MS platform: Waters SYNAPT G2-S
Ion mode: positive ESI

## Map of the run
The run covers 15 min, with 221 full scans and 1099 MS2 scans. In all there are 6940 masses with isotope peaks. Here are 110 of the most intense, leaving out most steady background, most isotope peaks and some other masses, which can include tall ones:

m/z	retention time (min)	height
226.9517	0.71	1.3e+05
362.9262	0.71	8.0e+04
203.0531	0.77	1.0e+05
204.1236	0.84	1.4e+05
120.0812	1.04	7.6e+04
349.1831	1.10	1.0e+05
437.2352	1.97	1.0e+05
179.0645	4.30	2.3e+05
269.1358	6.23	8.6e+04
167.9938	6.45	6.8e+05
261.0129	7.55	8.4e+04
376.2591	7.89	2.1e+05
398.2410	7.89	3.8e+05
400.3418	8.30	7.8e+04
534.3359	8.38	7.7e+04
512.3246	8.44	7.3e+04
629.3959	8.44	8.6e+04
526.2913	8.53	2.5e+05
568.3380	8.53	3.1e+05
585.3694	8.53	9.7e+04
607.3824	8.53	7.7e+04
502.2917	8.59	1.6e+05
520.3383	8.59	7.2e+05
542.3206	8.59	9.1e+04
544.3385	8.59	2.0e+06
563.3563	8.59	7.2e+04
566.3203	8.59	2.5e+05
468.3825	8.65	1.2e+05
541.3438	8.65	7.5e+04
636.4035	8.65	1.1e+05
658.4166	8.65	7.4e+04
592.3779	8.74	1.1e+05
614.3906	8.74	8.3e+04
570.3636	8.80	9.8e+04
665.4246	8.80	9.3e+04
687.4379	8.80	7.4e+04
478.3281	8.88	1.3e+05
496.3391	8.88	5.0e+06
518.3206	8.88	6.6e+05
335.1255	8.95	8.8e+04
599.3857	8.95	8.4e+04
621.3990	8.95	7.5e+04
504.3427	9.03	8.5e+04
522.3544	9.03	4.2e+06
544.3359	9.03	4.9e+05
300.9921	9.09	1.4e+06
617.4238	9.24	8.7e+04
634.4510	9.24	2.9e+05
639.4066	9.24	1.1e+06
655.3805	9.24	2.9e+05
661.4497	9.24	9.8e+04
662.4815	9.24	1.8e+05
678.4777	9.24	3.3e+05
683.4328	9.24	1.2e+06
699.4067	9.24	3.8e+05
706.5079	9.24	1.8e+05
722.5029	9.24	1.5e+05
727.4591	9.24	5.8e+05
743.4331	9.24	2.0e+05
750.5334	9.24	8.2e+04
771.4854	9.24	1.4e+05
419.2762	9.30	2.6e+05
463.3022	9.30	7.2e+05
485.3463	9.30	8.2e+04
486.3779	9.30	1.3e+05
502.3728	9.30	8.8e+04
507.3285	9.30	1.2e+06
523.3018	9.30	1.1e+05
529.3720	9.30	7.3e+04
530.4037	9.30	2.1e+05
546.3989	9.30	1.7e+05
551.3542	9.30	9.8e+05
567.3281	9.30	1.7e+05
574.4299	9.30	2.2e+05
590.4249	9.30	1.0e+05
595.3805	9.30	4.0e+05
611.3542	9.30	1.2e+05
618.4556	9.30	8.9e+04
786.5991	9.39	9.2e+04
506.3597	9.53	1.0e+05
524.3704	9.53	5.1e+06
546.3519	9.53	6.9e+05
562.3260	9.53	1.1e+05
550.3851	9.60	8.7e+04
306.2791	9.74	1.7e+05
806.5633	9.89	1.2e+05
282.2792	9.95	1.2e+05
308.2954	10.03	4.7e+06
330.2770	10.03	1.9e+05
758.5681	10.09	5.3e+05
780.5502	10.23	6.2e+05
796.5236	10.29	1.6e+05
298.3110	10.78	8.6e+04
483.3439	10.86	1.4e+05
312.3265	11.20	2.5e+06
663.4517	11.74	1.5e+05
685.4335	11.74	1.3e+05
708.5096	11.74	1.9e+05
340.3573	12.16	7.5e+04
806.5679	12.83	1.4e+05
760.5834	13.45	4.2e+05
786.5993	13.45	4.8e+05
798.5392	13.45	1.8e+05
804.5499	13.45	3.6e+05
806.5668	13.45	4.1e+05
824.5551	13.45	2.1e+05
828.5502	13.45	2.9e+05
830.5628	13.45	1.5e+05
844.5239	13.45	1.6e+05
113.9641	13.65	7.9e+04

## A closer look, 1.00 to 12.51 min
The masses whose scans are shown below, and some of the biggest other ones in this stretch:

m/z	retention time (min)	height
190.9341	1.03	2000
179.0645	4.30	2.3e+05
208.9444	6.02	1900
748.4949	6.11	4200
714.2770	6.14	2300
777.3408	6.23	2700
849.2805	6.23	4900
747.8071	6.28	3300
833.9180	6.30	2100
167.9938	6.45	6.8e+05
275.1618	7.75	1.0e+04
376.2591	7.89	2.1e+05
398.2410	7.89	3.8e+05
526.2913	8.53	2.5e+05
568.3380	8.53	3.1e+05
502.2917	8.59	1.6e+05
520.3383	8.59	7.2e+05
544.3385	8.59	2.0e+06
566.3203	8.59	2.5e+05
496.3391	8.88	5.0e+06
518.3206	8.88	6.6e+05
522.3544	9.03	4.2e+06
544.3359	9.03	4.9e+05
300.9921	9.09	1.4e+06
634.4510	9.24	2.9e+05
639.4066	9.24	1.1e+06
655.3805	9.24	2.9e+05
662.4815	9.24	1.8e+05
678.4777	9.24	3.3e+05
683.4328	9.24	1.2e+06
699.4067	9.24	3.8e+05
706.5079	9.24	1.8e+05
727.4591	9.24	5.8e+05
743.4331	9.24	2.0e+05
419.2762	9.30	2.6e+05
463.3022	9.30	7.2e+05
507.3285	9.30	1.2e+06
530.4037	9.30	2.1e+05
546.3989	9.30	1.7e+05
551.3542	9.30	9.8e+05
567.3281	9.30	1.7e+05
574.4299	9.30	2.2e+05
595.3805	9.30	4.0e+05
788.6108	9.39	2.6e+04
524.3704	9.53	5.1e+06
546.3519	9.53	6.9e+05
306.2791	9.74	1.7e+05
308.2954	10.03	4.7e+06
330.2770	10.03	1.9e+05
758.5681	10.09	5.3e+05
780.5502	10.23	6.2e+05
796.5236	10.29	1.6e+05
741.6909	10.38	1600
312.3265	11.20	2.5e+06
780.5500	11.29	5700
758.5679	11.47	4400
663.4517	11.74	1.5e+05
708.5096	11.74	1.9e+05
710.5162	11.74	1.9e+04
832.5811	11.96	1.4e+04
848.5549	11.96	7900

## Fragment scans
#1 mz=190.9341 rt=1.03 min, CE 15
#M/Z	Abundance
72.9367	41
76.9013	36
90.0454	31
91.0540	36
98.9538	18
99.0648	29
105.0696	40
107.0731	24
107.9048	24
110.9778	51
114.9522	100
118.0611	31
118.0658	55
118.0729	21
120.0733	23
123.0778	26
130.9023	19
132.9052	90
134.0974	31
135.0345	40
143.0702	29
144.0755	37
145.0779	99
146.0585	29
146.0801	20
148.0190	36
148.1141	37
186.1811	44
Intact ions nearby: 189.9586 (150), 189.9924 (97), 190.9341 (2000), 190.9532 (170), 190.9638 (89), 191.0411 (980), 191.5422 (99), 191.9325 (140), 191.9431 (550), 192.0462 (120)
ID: Neutral losses: SO3 to 110.9778. No confident formula. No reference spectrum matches. The spectrum may be mixed.

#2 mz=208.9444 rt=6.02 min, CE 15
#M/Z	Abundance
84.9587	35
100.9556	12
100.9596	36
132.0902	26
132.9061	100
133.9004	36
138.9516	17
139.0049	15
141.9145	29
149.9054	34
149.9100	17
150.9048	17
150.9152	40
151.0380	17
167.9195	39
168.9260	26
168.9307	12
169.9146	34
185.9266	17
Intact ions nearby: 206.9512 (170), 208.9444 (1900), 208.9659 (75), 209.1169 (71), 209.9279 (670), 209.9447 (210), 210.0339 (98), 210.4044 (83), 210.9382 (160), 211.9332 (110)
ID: Reads as inorganic or metal-containing ion. A better scan would help confirm this.

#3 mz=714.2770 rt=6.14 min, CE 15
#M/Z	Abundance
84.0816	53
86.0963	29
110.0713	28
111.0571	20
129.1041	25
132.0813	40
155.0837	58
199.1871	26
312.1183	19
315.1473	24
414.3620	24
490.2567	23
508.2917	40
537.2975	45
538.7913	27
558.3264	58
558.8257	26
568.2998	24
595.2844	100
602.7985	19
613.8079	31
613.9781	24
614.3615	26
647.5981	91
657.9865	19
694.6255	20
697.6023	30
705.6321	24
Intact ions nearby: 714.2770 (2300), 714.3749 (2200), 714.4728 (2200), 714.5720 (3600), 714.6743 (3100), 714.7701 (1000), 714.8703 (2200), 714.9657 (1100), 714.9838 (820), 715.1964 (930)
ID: No confident formula. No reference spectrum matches. The spectrum may be mixed.

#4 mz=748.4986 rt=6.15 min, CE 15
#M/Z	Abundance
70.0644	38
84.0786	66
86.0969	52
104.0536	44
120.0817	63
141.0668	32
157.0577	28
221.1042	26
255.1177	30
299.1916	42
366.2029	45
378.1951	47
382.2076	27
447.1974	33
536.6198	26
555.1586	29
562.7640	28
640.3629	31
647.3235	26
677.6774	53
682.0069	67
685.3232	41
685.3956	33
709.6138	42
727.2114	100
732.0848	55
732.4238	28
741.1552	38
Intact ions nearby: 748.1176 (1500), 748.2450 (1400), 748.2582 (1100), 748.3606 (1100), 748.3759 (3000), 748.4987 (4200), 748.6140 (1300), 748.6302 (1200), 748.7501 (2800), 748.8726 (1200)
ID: No confident formula. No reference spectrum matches. The spectrum may be mixed.

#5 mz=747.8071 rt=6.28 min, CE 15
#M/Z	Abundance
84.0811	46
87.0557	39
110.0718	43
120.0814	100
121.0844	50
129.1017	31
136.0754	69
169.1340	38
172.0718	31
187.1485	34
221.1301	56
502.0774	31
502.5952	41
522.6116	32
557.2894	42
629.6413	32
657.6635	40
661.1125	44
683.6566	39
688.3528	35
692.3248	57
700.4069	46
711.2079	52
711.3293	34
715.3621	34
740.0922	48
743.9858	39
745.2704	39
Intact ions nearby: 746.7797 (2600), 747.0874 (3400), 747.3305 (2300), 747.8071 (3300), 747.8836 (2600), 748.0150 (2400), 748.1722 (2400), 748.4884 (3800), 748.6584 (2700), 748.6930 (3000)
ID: No confident formula. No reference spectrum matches. The spectrum may be mixed.

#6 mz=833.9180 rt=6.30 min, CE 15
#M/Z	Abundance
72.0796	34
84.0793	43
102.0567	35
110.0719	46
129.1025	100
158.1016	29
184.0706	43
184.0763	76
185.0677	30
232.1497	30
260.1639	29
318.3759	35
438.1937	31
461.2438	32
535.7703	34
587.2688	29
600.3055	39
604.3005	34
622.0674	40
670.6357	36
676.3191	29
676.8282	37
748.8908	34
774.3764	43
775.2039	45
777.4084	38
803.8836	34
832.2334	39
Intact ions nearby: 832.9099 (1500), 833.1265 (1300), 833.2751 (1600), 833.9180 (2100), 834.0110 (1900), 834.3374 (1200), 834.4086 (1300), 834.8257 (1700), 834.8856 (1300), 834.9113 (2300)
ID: No confident formula. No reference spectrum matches. The spectrum may be mixed.

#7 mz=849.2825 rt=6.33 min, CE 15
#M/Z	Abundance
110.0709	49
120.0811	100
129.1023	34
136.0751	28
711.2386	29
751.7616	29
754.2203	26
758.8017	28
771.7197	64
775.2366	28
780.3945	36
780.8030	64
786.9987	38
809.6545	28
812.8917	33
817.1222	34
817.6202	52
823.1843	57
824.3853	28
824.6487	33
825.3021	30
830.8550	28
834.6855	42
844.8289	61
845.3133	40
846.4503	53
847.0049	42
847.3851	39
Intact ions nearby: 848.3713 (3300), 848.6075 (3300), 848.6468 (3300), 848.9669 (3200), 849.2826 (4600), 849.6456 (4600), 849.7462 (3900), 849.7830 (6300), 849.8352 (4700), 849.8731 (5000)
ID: No confident formula. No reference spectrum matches. The spectrum may be mixed.

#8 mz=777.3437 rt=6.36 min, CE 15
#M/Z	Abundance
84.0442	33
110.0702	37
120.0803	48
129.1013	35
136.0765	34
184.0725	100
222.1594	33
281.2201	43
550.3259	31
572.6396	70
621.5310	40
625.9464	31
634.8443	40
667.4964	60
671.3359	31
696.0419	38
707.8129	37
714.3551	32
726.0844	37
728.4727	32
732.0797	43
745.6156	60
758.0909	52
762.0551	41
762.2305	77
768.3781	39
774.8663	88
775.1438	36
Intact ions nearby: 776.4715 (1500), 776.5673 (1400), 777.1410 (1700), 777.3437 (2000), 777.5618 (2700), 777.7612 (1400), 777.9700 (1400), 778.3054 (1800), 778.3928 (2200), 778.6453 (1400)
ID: No confident formula. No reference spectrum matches. The spectrum may be mixed.

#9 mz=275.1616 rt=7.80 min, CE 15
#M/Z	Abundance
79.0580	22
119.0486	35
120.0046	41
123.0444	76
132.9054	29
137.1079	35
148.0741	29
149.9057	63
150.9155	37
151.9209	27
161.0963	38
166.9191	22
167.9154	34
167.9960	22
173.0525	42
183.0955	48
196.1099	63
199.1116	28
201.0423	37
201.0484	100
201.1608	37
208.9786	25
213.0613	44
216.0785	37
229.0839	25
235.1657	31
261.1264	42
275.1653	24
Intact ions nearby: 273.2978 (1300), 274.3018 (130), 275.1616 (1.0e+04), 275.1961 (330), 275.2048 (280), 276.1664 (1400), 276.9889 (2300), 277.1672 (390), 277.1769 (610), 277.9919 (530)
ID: No confident formula. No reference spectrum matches.

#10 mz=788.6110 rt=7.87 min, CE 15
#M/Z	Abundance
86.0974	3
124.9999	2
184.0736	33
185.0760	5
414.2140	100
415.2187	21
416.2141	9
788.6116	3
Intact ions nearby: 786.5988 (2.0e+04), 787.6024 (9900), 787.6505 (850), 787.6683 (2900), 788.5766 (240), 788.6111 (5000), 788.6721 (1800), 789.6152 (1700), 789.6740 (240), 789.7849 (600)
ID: Ion formula probably C44H87NO8P+. A better scan would help confirm this.

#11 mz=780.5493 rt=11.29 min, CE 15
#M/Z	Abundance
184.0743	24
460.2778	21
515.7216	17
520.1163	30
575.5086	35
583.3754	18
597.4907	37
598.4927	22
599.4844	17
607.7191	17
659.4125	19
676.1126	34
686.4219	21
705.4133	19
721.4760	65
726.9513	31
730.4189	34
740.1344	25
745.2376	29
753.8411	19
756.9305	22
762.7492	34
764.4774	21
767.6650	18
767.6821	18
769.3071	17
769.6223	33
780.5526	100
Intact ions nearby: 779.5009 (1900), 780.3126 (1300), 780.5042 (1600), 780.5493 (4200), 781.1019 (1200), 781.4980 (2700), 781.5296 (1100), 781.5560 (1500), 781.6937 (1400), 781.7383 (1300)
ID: Ion formula probably C42H80NNaO8P+. The spectrum may be mixed.

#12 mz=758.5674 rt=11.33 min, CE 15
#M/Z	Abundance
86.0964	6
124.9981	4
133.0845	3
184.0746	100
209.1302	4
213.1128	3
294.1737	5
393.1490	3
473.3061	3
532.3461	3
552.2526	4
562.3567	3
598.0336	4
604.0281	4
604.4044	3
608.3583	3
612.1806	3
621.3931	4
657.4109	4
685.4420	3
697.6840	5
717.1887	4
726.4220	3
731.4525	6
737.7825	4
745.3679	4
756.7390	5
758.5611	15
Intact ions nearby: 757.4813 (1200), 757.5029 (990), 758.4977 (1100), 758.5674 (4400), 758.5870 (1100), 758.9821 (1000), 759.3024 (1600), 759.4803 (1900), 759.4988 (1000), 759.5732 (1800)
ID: Ion C42H81NO8P+, likely [M+H]+ of C42H80NO8P; structure open. Likely class: Glycerophospholipids. The spectrum may be mixed.
Annotated peaks: 86.0964 C5H12N+; 184.0746 C5H15NO4P+; 209.1302 C9H22O3P+

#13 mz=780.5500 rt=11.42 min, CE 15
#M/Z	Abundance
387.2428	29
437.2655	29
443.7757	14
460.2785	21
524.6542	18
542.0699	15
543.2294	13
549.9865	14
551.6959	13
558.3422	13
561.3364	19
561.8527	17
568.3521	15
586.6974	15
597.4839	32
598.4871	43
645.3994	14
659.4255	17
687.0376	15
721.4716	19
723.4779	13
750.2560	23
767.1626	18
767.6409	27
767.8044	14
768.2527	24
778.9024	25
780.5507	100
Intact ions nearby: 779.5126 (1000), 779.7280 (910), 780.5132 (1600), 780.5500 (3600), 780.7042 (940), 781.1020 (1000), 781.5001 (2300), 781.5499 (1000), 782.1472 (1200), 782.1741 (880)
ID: A weak lead: PC 34:2, C42H80NO8P, [M+Na]+. The spectrum may be mixed.

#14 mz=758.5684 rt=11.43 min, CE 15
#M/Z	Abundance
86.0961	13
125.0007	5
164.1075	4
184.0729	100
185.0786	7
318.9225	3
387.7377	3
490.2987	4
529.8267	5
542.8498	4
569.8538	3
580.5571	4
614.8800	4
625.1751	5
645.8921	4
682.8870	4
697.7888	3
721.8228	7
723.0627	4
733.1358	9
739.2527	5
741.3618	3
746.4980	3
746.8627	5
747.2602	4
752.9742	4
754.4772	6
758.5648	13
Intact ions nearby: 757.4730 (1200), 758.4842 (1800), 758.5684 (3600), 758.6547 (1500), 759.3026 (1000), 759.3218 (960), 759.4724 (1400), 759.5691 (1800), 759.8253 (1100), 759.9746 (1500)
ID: Ion C42H81NO8P+, likely [M+H]+ of C42H80NO8P; structure open. Likely class: Glycerophospholipids. The spectrum may be mixed.
Annotated peaks: 86.0961 C5H12N+; 125.0007 C2H6O4P+; 164.1075 C10H14NO+; 758.5648 C42H81NO8P+ (precursor)

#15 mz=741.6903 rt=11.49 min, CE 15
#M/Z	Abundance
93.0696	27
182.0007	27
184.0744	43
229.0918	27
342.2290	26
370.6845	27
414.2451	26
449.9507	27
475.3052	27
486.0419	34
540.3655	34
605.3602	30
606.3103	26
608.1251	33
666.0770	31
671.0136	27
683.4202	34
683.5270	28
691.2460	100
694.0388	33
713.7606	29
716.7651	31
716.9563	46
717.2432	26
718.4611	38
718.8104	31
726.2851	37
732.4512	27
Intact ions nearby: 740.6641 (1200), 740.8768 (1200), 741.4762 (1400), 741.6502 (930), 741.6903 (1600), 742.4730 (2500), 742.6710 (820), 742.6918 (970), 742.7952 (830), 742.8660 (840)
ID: No confident formula. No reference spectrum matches. The spectrum may be mixed.

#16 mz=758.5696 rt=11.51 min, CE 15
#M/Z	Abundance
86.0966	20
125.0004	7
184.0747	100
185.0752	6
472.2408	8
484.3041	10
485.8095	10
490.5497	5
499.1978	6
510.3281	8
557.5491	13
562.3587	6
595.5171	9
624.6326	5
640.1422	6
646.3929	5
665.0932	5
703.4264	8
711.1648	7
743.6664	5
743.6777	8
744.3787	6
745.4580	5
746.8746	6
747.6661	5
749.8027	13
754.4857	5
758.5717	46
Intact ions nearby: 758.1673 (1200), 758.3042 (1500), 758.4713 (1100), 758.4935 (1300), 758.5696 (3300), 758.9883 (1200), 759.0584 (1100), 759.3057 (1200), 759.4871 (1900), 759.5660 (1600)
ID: Composition C42H81NO8P+; not identified further. Likely class: Glycerophospholipids. The spectrum may be mixed.
Annotated peaks: 86.0966 C5H12N+; 125.0004 C2H6O4P+; 184.0747 C5H15NO4P+; 484.3041 C22H47NO8P+; 758.5717 C42H81NO8P+ (precursor)

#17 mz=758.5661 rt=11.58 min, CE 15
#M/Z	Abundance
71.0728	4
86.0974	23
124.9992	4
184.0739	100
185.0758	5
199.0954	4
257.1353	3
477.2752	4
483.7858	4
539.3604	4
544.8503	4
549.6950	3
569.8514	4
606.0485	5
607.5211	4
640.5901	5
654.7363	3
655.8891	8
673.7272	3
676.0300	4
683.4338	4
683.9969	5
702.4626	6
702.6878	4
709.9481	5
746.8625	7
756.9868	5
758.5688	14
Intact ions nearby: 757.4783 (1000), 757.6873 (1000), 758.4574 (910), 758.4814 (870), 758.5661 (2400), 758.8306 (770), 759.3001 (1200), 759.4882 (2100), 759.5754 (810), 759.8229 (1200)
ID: Composition C42H81NO8P+; not identified further. Likely class: Glycerophospholipids. The spectrum may be mixed.
Annotated peaks: 86.0974 C5H12N+; 184.0739 C5H15NO4P+; 640.5901 C39H78NO5+; 758.5688 C42H81NO8P+ (precursor)

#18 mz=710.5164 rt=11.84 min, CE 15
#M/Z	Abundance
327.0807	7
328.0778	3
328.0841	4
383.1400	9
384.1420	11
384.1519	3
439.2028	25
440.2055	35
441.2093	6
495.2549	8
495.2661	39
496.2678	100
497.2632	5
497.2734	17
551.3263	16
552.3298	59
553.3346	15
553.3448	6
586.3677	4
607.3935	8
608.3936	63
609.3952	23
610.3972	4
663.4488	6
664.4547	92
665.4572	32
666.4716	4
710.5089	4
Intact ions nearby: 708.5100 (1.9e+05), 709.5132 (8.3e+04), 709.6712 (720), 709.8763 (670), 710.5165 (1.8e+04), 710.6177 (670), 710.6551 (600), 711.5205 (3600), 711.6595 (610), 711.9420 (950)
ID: Tentative formulas, best first: C40H72NO9+ 0.08. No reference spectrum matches.

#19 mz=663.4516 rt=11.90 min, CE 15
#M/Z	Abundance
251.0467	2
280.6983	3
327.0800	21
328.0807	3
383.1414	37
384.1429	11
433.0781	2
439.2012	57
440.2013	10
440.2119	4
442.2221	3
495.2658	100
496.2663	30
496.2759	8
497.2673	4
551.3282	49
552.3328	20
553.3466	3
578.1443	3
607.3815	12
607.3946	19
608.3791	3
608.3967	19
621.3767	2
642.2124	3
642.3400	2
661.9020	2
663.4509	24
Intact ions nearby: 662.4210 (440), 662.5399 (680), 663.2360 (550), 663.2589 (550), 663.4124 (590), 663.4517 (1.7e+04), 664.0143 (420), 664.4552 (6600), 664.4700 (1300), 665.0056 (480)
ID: Likely Tris(2,4-di-tert-butylphenyl)phosphate, CC(C)(C)c1ccc(OP(=O)(Oc2ccc(C(C)(C)C)cc2C(C)(C)C)Oc2ccc(C(C)(C)C)cc2C(C)(C)C)c(C(C)(C)C)c1 (C42H63O4P, [M+H]+).

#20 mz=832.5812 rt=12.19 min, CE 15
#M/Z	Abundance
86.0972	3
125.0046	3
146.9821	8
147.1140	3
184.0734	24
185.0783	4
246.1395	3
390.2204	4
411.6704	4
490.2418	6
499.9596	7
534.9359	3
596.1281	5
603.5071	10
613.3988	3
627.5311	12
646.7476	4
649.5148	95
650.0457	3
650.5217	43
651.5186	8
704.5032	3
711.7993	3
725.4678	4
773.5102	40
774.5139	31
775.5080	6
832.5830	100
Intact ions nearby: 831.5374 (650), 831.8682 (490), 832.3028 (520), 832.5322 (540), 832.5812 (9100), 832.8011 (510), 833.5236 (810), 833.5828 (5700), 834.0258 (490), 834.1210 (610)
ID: Ion formula probably C46H84NNaO8P+. Likely class: Glycerophospholipids.
Annotated peaks: 146.9821 C2H5NaO4P+; 773.5102 C43H75NaO8P+ (C3H9N lost); 832.5830 C46H84NNaO8P+ (precursor)

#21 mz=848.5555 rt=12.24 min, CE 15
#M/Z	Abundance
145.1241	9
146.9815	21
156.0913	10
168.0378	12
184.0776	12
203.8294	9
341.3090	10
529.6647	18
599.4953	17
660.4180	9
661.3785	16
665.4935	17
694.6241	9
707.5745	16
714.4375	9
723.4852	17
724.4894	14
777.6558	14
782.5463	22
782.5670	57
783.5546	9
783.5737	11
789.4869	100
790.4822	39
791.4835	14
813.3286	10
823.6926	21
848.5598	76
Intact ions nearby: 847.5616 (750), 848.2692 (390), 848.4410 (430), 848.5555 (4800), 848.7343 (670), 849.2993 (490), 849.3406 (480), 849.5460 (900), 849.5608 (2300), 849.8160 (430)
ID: Likely the lipid PC 38:4 (C46H84NO8P, [M+K]+). This ion alone may not settle the call. The spectrum may be mixed.
Annotated peaks: 341.3090 C24H39N+•; 660.4180 C36H64KNO5P+; 782.5463 C42H82KNO7P+ (C4H2O lost); 789.4869 C43H75KO8P+ (C3H9N lost); 790.4822 C42H74KNO8P+ (C4H10 lost); 848.5598 C46H84KNO8P+ (precursor)

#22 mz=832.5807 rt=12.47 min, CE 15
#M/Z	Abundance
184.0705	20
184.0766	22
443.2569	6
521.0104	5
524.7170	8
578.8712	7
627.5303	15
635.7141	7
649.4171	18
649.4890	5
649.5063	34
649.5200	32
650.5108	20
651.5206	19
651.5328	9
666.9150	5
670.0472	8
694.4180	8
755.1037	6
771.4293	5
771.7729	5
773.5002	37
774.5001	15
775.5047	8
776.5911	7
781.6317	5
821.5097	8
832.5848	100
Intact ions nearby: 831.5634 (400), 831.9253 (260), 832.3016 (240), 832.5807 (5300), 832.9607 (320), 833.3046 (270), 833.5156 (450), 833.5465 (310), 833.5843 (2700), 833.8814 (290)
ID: This mass peaks at the same time as that of scan 21, and the two masses fit one molecule, C46H84NO8P, as [M+K]+ there and [M+Na]+ here. That would make the ion C46H84NNaO8P+.

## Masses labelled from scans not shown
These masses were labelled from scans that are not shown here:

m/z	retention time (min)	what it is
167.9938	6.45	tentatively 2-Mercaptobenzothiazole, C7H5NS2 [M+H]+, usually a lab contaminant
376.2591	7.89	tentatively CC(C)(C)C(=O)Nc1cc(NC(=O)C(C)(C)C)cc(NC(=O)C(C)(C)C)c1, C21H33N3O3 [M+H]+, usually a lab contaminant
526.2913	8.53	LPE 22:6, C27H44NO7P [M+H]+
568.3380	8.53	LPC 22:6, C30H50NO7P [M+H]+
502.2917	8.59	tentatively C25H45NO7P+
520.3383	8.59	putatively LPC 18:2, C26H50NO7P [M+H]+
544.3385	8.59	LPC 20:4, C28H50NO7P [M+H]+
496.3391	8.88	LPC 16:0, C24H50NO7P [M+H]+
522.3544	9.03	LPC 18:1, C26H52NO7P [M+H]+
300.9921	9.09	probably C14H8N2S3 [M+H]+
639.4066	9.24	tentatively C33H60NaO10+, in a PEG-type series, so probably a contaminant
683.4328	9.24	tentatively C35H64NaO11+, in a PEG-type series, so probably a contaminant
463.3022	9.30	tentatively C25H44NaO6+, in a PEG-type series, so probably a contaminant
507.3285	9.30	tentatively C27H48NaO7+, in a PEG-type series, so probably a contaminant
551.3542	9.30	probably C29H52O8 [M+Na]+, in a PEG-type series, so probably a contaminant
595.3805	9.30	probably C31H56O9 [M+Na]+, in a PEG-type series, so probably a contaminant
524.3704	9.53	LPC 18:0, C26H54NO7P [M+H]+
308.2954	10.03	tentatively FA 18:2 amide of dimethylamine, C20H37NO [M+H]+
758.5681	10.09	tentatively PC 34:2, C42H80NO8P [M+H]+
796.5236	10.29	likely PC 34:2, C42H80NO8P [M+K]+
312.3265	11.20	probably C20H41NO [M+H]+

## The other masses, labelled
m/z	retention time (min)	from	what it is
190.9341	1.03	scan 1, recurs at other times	unassigned (perhaps background, or a peak's tail)
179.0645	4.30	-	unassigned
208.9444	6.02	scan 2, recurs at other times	probably an inorganic or metal-containing ion (perhaps background, or a peak's tail)
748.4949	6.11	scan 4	unassigned
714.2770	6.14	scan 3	unassigned
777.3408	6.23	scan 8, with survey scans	probably an isotope peak of 776.9979
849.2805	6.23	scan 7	unassigned
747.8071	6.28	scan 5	unassigned
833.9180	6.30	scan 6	unassigned
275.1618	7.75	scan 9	unassigned
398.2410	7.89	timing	probably [M+Na]+ of the molecule that gives 376.2591 (C21H33N3O3), usually a lab contaminant
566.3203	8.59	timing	probably [M+Na]+ of the molecule that gives 544.3385 (LPC 20:4)
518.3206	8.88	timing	probably [M+Na]+ of the molecule that gives 496.3391 (LPC 16:0)
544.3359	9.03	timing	probably [M+Na]+ of the molecule that gives 522.3544 (LPC 18:1)
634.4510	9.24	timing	probably [M+NH4]+ of the molecule that gives 639.4066 (tentatively C33H60O10), in a PEG-type series, so probably a contaminant
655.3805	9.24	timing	probably [M+K]+ of the molecule that gives 639.4066 (tentatively C33H60O10), in a PEG-type series, so probably a contaminant
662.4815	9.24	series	likely an ethoxylated polymer, one of a series 44.026 Da apart in neutral mass
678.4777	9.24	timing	probably [M+NH4]+ of the molecule that gives 683.4328 (tentatively C35H64O11), in a PEG-type series, so probably a contaminant
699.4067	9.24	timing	probably [M+K]+ of the molecule that gives 683.4328 (tentatively C35H64O11), in a PEG-type series, so probably a contaminant
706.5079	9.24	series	likely an ethoxylated polymer, one of a series 44.026 Da apart in neutral mass
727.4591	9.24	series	likely an ethoxylated polymer, one of a series 44.026 Da apart in neutral mass
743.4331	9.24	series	likely an ethoxylated polymer, one of a series 44.026 Da apart in neutral mass
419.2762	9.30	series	likely an ethoxylated polymer, one of a series 44.026 Da apart in neutral mass
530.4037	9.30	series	likely an ethoxylated polymer, one of a series 44.026 Da apart in neutral mass
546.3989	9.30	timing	probably [M+NH4]+ of the molecule that gives 551.3542 (C29H52O8), in a PEG-type series, so probably a contaminant
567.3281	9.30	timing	probably [M+K]+ of the molecule that gives 551.3542 (C29H52O8), in a PEG-type series, so probably a contaminant
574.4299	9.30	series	likely an ethoxylated polymer, one of a series 44.026 Da apart in neutral mass
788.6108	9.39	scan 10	tentatively C44H87NO8P+
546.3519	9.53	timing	probably [M+Na]+ of the molecule that gives 524.3704 (LPC 18:0)
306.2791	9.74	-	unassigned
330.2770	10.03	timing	probably [M+Na]+ of the molecule that gives 308.2954 (tentatively FA 18:2 amide of dimethylamine)
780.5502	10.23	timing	probably [M+Na]+ of the molecule that gives 796.5236 (likely PC 34:2)
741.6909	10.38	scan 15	unassigned
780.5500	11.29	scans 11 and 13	tentatively PC 34:2, C42H80NO8P [M+Na]+ (the spectrum may be mixed)
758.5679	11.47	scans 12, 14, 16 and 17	probably C42H80NO8P [M+H]+ (the spectrum may be mixed)
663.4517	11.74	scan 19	likely Tris(2,4-di-tert-butylphenyl)phosphate, C42H63O4P [M+H]+, usually a lab contaminant
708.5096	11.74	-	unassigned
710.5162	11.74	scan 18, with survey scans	probably an isotope peak of 708.5096
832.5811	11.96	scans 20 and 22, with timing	probably [M+Na]+ of the molecule that gives 848.5549 (likely PC 38:4)
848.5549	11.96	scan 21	likely PC 38:4, C46H84NO8P [M+K]+ (the spectrum may be mixed)

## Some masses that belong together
- At 7.89 min, 2 masses probably come from one molecule, tentatively CC(C)(C)C(=O)Nc1cc(NC(=O)C(C)(C)C)cc(NC(=O)C(C)(C)C)c1 (C21H33N3O3), usually a lab contaminant: 376.2591 [M+H]+ and 398.2410 [M+Na]+.
- At 8.59 min, 2 masses probably come from one molecule, LPC 20:4 (C28H50NO7P): 544.3385 [M+H]+ and 566.3203 [M+Na]+.
- At 8.88 min, 2 masses probably come from one molecule, LPC 16:0 (C24H50NO7P): 496.3391 [M+H]+ and 518.3206 [M+Na]+.
- At 9.03 min, 2 masses probably come from one molecule, LPC 18:1 (C26H52NO7P): 522.3544 [M+H]+ and 544.3359 [M+Na]+.
- At 9.24 min, 3 masses probably come from one molecule, C35H64O11, in a PEG-type series, so probably a contaminant: 683.4328 [M+Na]+, 678.4777 [M+NH4]+ and 699.4067 [M+K]+.
- At 9.24 min, 3 masses probably come from one molecule, C33H60O10, in a PEG-type series, so probably a contaminant: 639.4066 [M+Na]+, 634.4510 [M+NH4]+ and 655.3805 [M+K]+.
- At 9.30 min, 3 masses probably come from one molecule, C29H52O8, in a PEG-type series, so probably a contaminant: 551.3542 [M+Na]+, 546.3989 [M+NH4]+ and 567.3281 [M+K]+.
- At 9.53 min, 2 masses probably come from one molecule, LPC 18:0 (C26H54NO7P): 524.3704 [M+H]+ and 546.3519 [M+Na]+.
- At 10.03 min, 2 masses probably come from one molecule, tentatively FA 18:2 amide of dimethylamine (C20H37NO): 308.2954 [M+H]+ and 330.2770 [M+Na]+.
- At 10.29 min, 2 masses probably come from one molecule, likely PC 34:2 (C42H80NO8P): 796.5236 [M+K]+ and 780.5502 [M+Na]+.
- At 11.96 min, 2 masses probably come from one molecule, likely PC 38:4 (C46H84NO8P): 848.5549 [M+K]+ and 832.5811 [M+Na]+.